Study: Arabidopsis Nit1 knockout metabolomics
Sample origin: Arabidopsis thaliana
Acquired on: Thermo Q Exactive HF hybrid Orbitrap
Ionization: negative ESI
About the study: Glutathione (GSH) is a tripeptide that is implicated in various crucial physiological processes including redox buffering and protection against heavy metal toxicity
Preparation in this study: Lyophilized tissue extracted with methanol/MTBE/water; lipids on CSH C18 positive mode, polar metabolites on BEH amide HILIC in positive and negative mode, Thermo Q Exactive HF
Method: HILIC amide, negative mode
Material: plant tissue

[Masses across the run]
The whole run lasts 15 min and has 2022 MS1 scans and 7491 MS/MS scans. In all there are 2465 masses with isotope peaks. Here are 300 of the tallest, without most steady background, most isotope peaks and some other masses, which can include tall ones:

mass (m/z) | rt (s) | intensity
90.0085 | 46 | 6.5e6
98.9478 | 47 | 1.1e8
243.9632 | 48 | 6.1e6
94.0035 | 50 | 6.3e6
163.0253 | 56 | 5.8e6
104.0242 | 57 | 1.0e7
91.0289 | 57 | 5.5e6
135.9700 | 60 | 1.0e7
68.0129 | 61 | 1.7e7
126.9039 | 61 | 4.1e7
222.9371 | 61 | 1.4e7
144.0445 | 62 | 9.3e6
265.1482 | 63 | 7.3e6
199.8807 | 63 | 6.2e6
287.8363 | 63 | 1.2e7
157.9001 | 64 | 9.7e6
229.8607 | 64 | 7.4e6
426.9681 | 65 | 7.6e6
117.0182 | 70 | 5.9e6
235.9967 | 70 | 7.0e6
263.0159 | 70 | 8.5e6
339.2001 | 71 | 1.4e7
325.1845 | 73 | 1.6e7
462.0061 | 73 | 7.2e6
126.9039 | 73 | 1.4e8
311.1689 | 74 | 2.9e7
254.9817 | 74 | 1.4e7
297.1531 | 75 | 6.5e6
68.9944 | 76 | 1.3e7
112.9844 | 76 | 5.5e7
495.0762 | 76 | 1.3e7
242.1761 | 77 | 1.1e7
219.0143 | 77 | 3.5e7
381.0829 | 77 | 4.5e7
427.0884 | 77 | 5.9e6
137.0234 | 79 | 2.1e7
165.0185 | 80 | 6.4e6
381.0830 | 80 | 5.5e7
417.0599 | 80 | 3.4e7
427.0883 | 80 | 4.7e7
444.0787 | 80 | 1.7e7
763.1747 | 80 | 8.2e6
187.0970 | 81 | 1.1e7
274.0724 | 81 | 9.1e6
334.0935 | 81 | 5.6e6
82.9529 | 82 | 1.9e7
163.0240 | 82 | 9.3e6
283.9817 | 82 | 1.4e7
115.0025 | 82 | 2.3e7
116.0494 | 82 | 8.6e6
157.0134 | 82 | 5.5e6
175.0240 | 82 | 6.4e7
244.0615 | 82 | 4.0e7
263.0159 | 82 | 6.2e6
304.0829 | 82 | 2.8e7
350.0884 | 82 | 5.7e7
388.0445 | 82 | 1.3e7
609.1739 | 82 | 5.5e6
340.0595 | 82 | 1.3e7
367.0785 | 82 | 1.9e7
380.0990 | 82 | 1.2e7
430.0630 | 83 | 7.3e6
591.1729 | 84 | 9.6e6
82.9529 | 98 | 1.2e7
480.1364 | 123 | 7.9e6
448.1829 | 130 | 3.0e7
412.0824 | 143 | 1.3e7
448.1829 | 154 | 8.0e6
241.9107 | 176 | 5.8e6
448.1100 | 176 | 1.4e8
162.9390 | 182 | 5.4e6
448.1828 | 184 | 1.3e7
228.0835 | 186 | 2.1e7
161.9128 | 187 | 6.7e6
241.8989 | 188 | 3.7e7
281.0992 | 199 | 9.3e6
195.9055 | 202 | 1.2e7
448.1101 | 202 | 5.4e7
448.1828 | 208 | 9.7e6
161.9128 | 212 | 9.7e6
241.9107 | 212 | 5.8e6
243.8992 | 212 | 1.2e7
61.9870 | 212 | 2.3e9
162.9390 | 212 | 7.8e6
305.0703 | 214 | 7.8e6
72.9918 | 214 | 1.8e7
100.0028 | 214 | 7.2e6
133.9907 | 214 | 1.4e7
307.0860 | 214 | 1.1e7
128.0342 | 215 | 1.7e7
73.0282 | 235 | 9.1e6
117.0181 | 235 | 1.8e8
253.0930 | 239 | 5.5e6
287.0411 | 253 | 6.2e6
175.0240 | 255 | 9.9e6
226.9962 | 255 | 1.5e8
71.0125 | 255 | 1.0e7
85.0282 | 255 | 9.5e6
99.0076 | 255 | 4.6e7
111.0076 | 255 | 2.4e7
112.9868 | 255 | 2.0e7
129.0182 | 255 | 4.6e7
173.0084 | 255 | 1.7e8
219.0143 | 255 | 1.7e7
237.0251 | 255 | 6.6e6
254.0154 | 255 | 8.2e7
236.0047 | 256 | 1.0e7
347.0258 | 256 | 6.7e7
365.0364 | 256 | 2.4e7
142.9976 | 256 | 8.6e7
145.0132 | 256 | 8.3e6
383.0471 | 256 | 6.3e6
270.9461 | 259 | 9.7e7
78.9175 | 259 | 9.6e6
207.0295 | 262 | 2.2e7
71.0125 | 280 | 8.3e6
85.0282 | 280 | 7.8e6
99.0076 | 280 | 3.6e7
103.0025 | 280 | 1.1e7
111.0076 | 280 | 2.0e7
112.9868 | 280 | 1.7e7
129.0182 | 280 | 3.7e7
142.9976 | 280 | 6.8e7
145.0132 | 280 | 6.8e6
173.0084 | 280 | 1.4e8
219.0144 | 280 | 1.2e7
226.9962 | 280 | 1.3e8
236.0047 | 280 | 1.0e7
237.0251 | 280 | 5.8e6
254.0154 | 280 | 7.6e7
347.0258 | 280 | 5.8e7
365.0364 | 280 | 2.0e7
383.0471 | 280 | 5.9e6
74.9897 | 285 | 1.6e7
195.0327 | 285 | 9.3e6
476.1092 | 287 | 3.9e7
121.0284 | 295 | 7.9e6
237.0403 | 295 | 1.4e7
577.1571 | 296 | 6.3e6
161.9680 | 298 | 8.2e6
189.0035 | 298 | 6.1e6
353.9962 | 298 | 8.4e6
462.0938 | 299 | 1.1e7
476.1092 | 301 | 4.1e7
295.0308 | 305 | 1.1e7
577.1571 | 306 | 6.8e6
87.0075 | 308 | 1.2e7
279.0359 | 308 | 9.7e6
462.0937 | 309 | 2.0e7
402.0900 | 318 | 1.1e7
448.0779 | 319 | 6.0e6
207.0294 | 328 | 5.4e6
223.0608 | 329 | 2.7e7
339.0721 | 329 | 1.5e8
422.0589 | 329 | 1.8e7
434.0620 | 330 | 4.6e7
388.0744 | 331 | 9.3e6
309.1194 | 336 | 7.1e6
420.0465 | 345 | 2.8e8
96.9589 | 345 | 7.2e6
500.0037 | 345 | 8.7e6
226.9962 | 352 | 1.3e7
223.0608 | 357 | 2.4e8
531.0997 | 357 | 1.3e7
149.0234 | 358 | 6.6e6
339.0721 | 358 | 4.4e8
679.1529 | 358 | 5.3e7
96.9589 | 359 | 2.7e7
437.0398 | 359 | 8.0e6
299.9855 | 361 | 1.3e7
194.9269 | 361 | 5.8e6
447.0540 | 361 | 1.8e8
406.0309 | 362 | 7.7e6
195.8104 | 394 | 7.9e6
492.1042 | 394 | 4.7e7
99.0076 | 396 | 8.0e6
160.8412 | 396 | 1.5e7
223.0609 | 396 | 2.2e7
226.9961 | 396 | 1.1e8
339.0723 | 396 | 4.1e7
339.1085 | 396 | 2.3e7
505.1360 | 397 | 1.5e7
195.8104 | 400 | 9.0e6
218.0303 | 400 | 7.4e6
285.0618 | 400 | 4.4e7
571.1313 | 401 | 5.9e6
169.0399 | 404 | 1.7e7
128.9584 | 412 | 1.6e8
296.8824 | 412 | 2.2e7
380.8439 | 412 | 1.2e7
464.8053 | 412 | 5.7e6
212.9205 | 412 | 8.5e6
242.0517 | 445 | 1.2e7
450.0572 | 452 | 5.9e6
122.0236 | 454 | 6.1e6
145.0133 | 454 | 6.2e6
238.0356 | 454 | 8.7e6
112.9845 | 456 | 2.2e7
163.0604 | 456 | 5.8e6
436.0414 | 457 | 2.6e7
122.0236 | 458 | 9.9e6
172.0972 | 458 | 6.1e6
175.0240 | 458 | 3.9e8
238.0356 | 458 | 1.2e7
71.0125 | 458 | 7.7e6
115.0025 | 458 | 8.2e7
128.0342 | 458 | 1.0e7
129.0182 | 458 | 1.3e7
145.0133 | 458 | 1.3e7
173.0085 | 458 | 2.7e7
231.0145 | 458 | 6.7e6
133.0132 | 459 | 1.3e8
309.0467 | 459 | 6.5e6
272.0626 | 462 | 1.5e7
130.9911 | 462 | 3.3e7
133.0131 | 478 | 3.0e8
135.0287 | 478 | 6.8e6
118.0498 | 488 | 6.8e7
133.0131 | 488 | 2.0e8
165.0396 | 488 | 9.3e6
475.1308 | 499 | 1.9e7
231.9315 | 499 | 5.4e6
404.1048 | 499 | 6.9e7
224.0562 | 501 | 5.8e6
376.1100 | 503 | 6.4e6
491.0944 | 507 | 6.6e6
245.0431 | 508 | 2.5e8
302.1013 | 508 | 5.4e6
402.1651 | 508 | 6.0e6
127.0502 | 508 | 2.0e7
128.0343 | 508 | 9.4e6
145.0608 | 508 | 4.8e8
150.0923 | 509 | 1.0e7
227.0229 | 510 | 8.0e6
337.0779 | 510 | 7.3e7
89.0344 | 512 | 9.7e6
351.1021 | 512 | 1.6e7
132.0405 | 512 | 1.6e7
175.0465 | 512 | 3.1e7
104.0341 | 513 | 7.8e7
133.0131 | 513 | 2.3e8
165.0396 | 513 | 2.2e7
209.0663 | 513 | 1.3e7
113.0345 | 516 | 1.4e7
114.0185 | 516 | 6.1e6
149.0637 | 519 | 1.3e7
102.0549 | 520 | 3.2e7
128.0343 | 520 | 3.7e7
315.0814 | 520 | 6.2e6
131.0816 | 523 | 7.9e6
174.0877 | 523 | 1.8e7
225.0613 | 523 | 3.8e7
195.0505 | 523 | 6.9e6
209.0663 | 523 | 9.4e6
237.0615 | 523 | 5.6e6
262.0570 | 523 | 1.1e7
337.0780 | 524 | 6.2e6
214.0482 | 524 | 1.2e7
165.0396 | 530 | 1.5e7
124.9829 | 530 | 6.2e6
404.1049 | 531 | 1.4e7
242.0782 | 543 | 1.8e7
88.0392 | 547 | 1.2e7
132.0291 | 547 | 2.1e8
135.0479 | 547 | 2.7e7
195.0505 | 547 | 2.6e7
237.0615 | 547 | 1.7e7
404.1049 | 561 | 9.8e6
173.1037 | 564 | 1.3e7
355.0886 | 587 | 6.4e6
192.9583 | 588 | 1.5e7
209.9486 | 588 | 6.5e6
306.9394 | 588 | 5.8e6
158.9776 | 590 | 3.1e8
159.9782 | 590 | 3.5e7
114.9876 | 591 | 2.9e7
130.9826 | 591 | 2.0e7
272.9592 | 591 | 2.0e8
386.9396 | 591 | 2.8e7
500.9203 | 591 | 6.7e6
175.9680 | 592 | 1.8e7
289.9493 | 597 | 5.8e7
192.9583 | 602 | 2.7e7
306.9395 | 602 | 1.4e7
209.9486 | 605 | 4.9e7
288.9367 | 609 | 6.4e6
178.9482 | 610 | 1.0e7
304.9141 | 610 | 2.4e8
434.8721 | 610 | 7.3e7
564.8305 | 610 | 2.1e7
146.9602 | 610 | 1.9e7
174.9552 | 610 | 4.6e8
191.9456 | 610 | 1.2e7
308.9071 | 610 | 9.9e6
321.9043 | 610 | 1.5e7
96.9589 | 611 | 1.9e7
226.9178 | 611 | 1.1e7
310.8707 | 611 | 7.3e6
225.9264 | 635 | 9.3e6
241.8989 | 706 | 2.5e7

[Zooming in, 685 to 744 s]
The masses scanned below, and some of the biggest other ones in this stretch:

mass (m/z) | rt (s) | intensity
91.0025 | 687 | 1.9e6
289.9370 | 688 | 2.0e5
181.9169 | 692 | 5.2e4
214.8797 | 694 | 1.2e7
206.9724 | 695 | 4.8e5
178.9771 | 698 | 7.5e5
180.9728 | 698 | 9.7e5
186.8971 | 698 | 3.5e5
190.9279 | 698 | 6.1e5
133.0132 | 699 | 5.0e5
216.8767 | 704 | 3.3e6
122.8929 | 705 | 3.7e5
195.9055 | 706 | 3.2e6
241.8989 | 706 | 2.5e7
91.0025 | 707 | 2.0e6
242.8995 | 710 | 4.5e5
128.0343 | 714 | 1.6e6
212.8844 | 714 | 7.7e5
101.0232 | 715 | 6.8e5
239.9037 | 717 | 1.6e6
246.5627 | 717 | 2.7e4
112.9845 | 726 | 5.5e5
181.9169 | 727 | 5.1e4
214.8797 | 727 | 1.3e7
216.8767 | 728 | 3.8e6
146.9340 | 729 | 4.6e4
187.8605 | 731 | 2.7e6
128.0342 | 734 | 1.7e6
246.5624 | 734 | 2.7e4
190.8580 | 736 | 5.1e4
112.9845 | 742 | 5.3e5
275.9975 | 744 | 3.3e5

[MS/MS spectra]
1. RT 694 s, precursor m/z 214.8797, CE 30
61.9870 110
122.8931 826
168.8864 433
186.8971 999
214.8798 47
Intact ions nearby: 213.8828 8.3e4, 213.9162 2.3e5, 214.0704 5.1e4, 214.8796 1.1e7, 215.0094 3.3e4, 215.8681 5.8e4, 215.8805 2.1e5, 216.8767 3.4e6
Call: Likely inorganic or metal-containing ion. Estimated probability 0.80.

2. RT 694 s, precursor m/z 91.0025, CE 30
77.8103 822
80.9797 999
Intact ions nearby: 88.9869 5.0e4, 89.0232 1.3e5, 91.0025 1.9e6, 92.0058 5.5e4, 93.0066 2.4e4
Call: Likely inorganic or metal-containing ion. A better scan would help confirm this. Estimated probability 0.77.

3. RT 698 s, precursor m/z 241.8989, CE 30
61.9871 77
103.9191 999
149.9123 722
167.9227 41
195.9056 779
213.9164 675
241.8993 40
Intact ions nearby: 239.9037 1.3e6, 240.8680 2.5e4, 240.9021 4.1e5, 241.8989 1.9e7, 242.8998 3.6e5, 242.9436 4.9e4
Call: Likely inorganic or metal-containing ion. Estimated probability 0.80.

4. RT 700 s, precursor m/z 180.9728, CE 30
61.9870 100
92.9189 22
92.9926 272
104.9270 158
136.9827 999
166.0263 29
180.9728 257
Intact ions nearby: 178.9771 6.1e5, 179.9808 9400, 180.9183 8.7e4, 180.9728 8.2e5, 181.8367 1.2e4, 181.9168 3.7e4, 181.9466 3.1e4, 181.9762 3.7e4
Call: Likely inorganic or metal-containing ion. Estimated probability 0.80.

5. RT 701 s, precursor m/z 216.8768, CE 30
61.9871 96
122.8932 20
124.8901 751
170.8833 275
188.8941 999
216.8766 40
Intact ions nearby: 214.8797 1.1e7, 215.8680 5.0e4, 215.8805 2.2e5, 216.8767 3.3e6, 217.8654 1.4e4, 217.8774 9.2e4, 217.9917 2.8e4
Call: Likely inorganic or metal-containing ion. Estimated probability 0.80.

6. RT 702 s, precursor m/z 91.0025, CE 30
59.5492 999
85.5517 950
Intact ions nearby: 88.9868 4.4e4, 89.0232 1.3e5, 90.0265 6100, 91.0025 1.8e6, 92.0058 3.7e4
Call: Likely inorganic or metal-containing ion. A better scan would help confirm this. Estimated probability 0.75.

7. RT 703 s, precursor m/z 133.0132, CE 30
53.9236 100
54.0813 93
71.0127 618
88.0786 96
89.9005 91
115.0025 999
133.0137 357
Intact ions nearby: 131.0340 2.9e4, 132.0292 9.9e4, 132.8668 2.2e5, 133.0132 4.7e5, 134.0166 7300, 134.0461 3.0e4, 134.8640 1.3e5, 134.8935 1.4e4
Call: Losses from the precursor: H2O to 115.0025. Composition C4H5O5-; not identified further. A better scan would help confirm this. Estimated probability 0.91.

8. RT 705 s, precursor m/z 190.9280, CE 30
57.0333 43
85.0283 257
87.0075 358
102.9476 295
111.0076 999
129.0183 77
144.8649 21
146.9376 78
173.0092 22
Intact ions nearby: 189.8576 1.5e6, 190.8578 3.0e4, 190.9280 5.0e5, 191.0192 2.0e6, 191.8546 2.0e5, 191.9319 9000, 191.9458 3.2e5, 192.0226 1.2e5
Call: Likely inorganic or metal-containing ion. A better scan would help confirm this. Estimated probability 0.76. The spectrum may be mixed.

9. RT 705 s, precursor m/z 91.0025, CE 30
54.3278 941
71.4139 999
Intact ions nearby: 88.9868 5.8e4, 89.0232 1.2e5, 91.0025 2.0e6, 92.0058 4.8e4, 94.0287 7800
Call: Likely inorganic or metal-containing ion. A better scan would help confirm this. Estimated probability 0.73.

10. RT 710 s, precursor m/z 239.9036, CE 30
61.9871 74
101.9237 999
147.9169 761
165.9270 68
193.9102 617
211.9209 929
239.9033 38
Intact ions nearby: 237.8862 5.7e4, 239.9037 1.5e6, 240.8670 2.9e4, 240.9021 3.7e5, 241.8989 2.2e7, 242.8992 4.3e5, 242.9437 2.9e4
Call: Likely inorganic or metal-containing ion. Estimated probability 0.80.

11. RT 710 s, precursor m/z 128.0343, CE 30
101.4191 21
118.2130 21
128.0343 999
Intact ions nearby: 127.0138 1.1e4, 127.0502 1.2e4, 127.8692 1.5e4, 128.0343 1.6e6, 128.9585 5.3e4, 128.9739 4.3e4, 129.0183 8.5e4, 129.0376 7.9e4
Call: Composition C5H6NO3-; not identified further. A better scan would help confirm this.

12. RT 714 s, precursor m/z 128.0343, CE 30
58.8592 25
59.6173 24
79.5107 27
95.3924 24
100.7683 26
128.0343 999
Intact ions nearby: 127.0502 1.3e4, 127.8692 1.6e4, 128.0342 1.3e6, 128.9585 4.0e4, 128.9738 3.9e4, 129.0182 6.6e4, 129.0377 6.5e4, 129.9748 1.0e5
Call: Composition C5H6NO3-; not identified further. A better scan would help confirm this.

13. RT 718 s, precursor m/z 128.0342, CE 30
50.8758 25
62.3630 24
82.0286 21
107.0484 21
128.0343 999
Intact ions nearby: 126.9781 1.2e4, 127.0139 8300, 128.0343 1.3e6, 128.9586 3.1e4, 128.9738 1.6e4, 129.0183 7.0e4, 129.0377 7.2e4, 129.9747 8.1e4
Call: Losses from the precursor: CH2O2 to 82.0286. Composition C5H6NO3-; not identified further. A better scan would help confirm this.

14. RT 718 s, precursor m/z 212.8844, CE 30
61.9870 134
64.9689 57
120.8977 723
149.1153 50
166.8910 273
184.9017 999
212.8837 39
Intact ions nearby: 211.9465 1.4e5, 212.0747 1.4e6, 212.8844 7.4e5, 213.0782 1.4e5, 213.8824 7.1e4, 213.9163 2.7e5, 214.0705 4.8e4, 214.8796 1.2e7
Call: Likely inorganic or metal-containing ion. Estimated probability 0.80.

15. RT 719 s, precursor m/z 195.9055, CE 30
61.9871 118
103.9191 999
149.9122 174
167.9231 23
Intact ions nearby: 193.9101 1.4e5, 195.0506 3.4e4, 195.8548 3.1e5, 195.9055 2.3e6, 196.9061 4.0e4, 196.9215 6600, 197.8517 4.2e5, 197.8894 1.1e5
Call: Likely inorganic or metal-containing ion. Estimated probability 0.80.

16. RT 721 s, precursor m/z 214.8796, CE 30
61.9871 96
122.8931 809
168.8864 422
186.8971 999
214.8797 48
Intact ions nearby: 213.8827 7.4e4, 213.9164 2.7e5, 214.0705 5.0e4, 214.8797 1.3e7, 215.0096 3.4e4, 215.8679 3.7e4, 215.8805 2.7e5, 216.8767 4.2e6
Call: Likely inorganic or metal-containing ion. Estimated probability 0.80.

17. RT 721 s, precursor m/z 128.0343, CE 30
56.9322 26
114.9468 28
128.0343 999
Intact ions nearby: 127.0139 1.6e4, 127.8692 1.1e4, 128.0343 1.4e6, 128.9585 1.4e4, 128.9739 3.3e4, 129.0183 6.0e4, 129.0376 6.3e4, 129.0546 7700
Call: Composition C5H6NO3-; not identified further. A better scan would help confirm this.

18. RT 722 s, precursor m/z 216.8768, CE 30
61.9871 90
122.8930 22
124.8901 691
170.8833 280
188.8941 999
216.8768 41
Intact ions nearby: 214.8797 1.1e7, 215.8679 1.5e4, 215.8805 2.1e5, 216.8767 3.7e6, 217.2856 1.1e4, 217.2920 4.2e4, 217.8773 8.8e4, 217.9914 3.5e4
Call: Likely inorganic or metal-containing ion. Estimated probability 0.80.

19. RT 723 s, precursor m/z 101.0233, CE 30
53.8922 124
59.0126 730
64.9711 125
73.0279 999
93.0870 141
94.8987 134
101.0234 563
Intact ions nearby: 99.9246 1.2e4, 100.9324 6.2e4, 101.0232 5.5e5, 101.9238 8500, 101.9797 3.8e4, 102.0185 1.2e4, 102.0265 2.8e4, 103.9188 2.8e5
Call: Losses from the precursor: CO to 73.0279, C2H2O to 59.0126. No formula scored well. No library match.

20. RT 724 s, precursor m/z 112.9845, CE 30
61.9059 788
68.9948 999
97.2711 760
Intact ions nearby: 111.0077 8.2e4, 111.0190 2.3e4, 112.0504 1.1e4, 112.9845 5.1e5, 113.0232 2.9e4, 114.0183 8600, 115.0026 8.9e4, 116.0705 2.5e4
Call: Losses from the precursor: CO2 to 68.9948. Ion formula probably C2F3O2-. A better scan would help confirm this. Some main peaks are unassigned, so the spectrum may be mixed.

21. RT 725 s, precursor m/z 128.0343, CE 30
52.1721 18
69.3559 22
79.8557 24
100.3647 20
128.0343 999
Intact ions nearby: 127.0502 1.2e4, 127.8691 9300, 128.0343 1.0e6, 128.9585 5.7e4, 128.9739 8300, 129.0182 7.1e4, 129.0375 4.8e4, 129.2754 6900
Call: Composition C5H6NO3-; not identified further. A better scan would help confirm this.

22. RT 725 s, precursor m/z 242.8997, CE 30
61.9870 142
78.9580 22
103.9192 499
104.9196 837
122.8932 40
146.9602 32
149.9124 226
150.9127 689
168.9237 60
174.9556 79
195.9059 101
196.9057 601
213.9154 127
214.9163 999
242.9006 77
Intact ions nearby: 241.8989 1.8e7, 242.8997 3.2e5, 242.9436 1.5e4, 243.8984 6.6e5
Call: Likely inorganic or metal-containing ion. Estimated probability 0.80.

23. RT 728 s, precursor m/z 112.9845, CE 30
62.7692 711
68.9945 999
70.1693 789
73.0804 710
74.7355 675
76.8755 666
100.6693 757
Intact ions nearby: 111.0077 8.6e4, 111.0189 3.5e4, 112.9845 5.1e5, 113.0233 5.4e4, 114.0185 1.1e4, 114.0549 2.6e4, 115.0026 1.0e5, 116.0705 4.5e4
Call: Losses from the precursor: CO2 to 68.9945. Ion formula probably C2F3O2-. A better scan would help confirm this. Some main peaks are unassigned, so the spectrum may be mixed.

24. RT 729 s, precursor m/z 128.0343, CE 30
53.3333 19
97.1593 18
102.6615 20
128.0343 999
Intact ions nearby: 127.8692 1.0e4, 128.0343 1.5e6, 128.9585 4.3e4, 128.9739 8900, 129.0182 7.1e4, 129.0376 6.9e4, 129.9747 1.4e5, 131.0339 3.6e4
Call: Ion formula probably C5H6NO3-. A better scan would help confirm this.

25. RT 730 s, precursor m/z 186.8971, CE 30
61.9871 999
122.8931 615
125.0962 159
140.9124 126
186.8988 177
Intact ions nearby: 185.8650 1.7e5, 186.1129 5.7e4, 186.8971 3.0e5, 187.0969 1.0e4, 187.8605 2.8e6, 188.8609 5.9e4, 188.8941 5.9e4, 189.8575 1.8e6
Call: Likely inorganic or metal-containing ion. Estimated probability 0.80.

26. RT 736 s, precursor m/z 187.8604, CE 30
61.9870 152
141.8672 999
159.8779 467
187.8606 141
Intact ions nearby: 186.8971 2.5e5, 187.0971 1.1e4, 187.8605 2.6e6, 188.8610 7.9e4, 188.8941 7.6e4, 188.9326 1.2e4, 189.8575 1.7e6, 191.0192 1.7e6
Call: Likely inorganic or metal-containing ion. Estimated probability 0.80.

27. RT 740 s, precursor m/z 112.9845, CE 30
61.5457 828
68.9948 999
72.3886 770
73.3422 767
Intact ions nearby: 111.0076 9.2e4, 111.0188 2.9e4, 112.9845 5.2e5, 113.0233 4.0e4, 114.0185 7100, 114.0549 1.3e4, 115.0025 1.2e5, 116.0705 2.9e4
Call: Losses from the precursor: CO2 to 68.9948. Composition C2F3O2-; not identified further. A better scan would help confirm this. Some main peaks are unassigned, so the spectrum may be mixed.

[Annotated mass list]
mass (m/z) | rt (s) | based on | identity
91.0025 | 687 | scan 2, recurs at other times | probably an inorganic or metal-containing ion (perhaps background, or a peak's tail)
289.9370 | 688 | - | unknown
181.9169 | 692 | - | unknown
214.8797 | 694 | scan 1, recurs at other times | probably an inorganic or metal-containing ion (perhaps background, or a peak's tail)
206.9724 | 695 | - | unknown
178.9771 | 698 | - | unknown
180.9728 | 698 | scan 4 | probably an inorganic or metal-containing ion
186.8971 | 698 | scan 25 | probably an inorganic or metal-containing ion
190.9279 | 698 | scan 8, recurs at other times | probably an inorganic or metal-containing ion (perhaps background, or a peak's tail)
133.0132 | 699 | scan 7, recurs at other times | probably C4H5O5- (perhaps background, or a peak's tail)
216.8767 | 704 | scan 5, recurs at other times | probably an inorganic or metal-containing ion (perhaps background, or a peak's tail)
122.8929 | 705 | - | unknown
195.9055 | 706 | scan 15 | probably an inorganic or metal-containing ion
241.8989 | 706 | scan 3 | probably an inorganic or metal-containing ion
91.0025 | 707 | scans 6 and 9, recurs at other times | probably an inorganic or metal-containing ion (perhaps background, or a peak's tail)
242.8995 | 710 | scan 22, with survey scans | probably an isotope peak of 240.9021
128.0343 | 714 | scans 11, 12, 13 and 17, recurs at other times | probably C5H6NO3- (perhaps background, or a peak's tail)
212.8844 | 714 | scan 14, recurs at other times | probably an inorganic or metal-containing ion (perhaps background, or a peak's tail)
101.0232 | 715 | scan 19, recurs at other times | unknown (perhaps background, or a peak's tail)
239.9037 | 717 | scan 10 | probably an inorganic or metal-containing ion
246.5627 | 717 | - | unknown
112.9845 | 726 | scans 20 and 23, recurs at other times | tentatively C2F3O2- (the spectrum may be mixed) (perhaps background, or a peak's tail)
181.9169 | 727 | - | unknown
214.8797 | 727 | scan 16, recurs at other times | probably an inorganic or metal-containing ion (perhaps background, or a peak's tail)
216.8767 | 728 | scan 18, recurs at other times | probably an inorganic or metal-containing ion (perhaps background, or a peak's tail)
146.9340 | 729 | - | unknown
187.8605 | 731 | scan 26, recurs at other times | probably an inorganic or metal-containing ion (perhaps background, or a peak's tail)
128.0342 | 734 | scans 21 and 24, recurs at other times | probably C5H6NO3- (perhaps background, or a peak's tail)
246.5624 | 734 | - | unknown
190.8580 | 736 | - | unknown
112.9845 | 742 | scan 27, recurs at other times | probably C2F3O2- (the spectrum may be mixed) (perhaps background, or a peak's tail)
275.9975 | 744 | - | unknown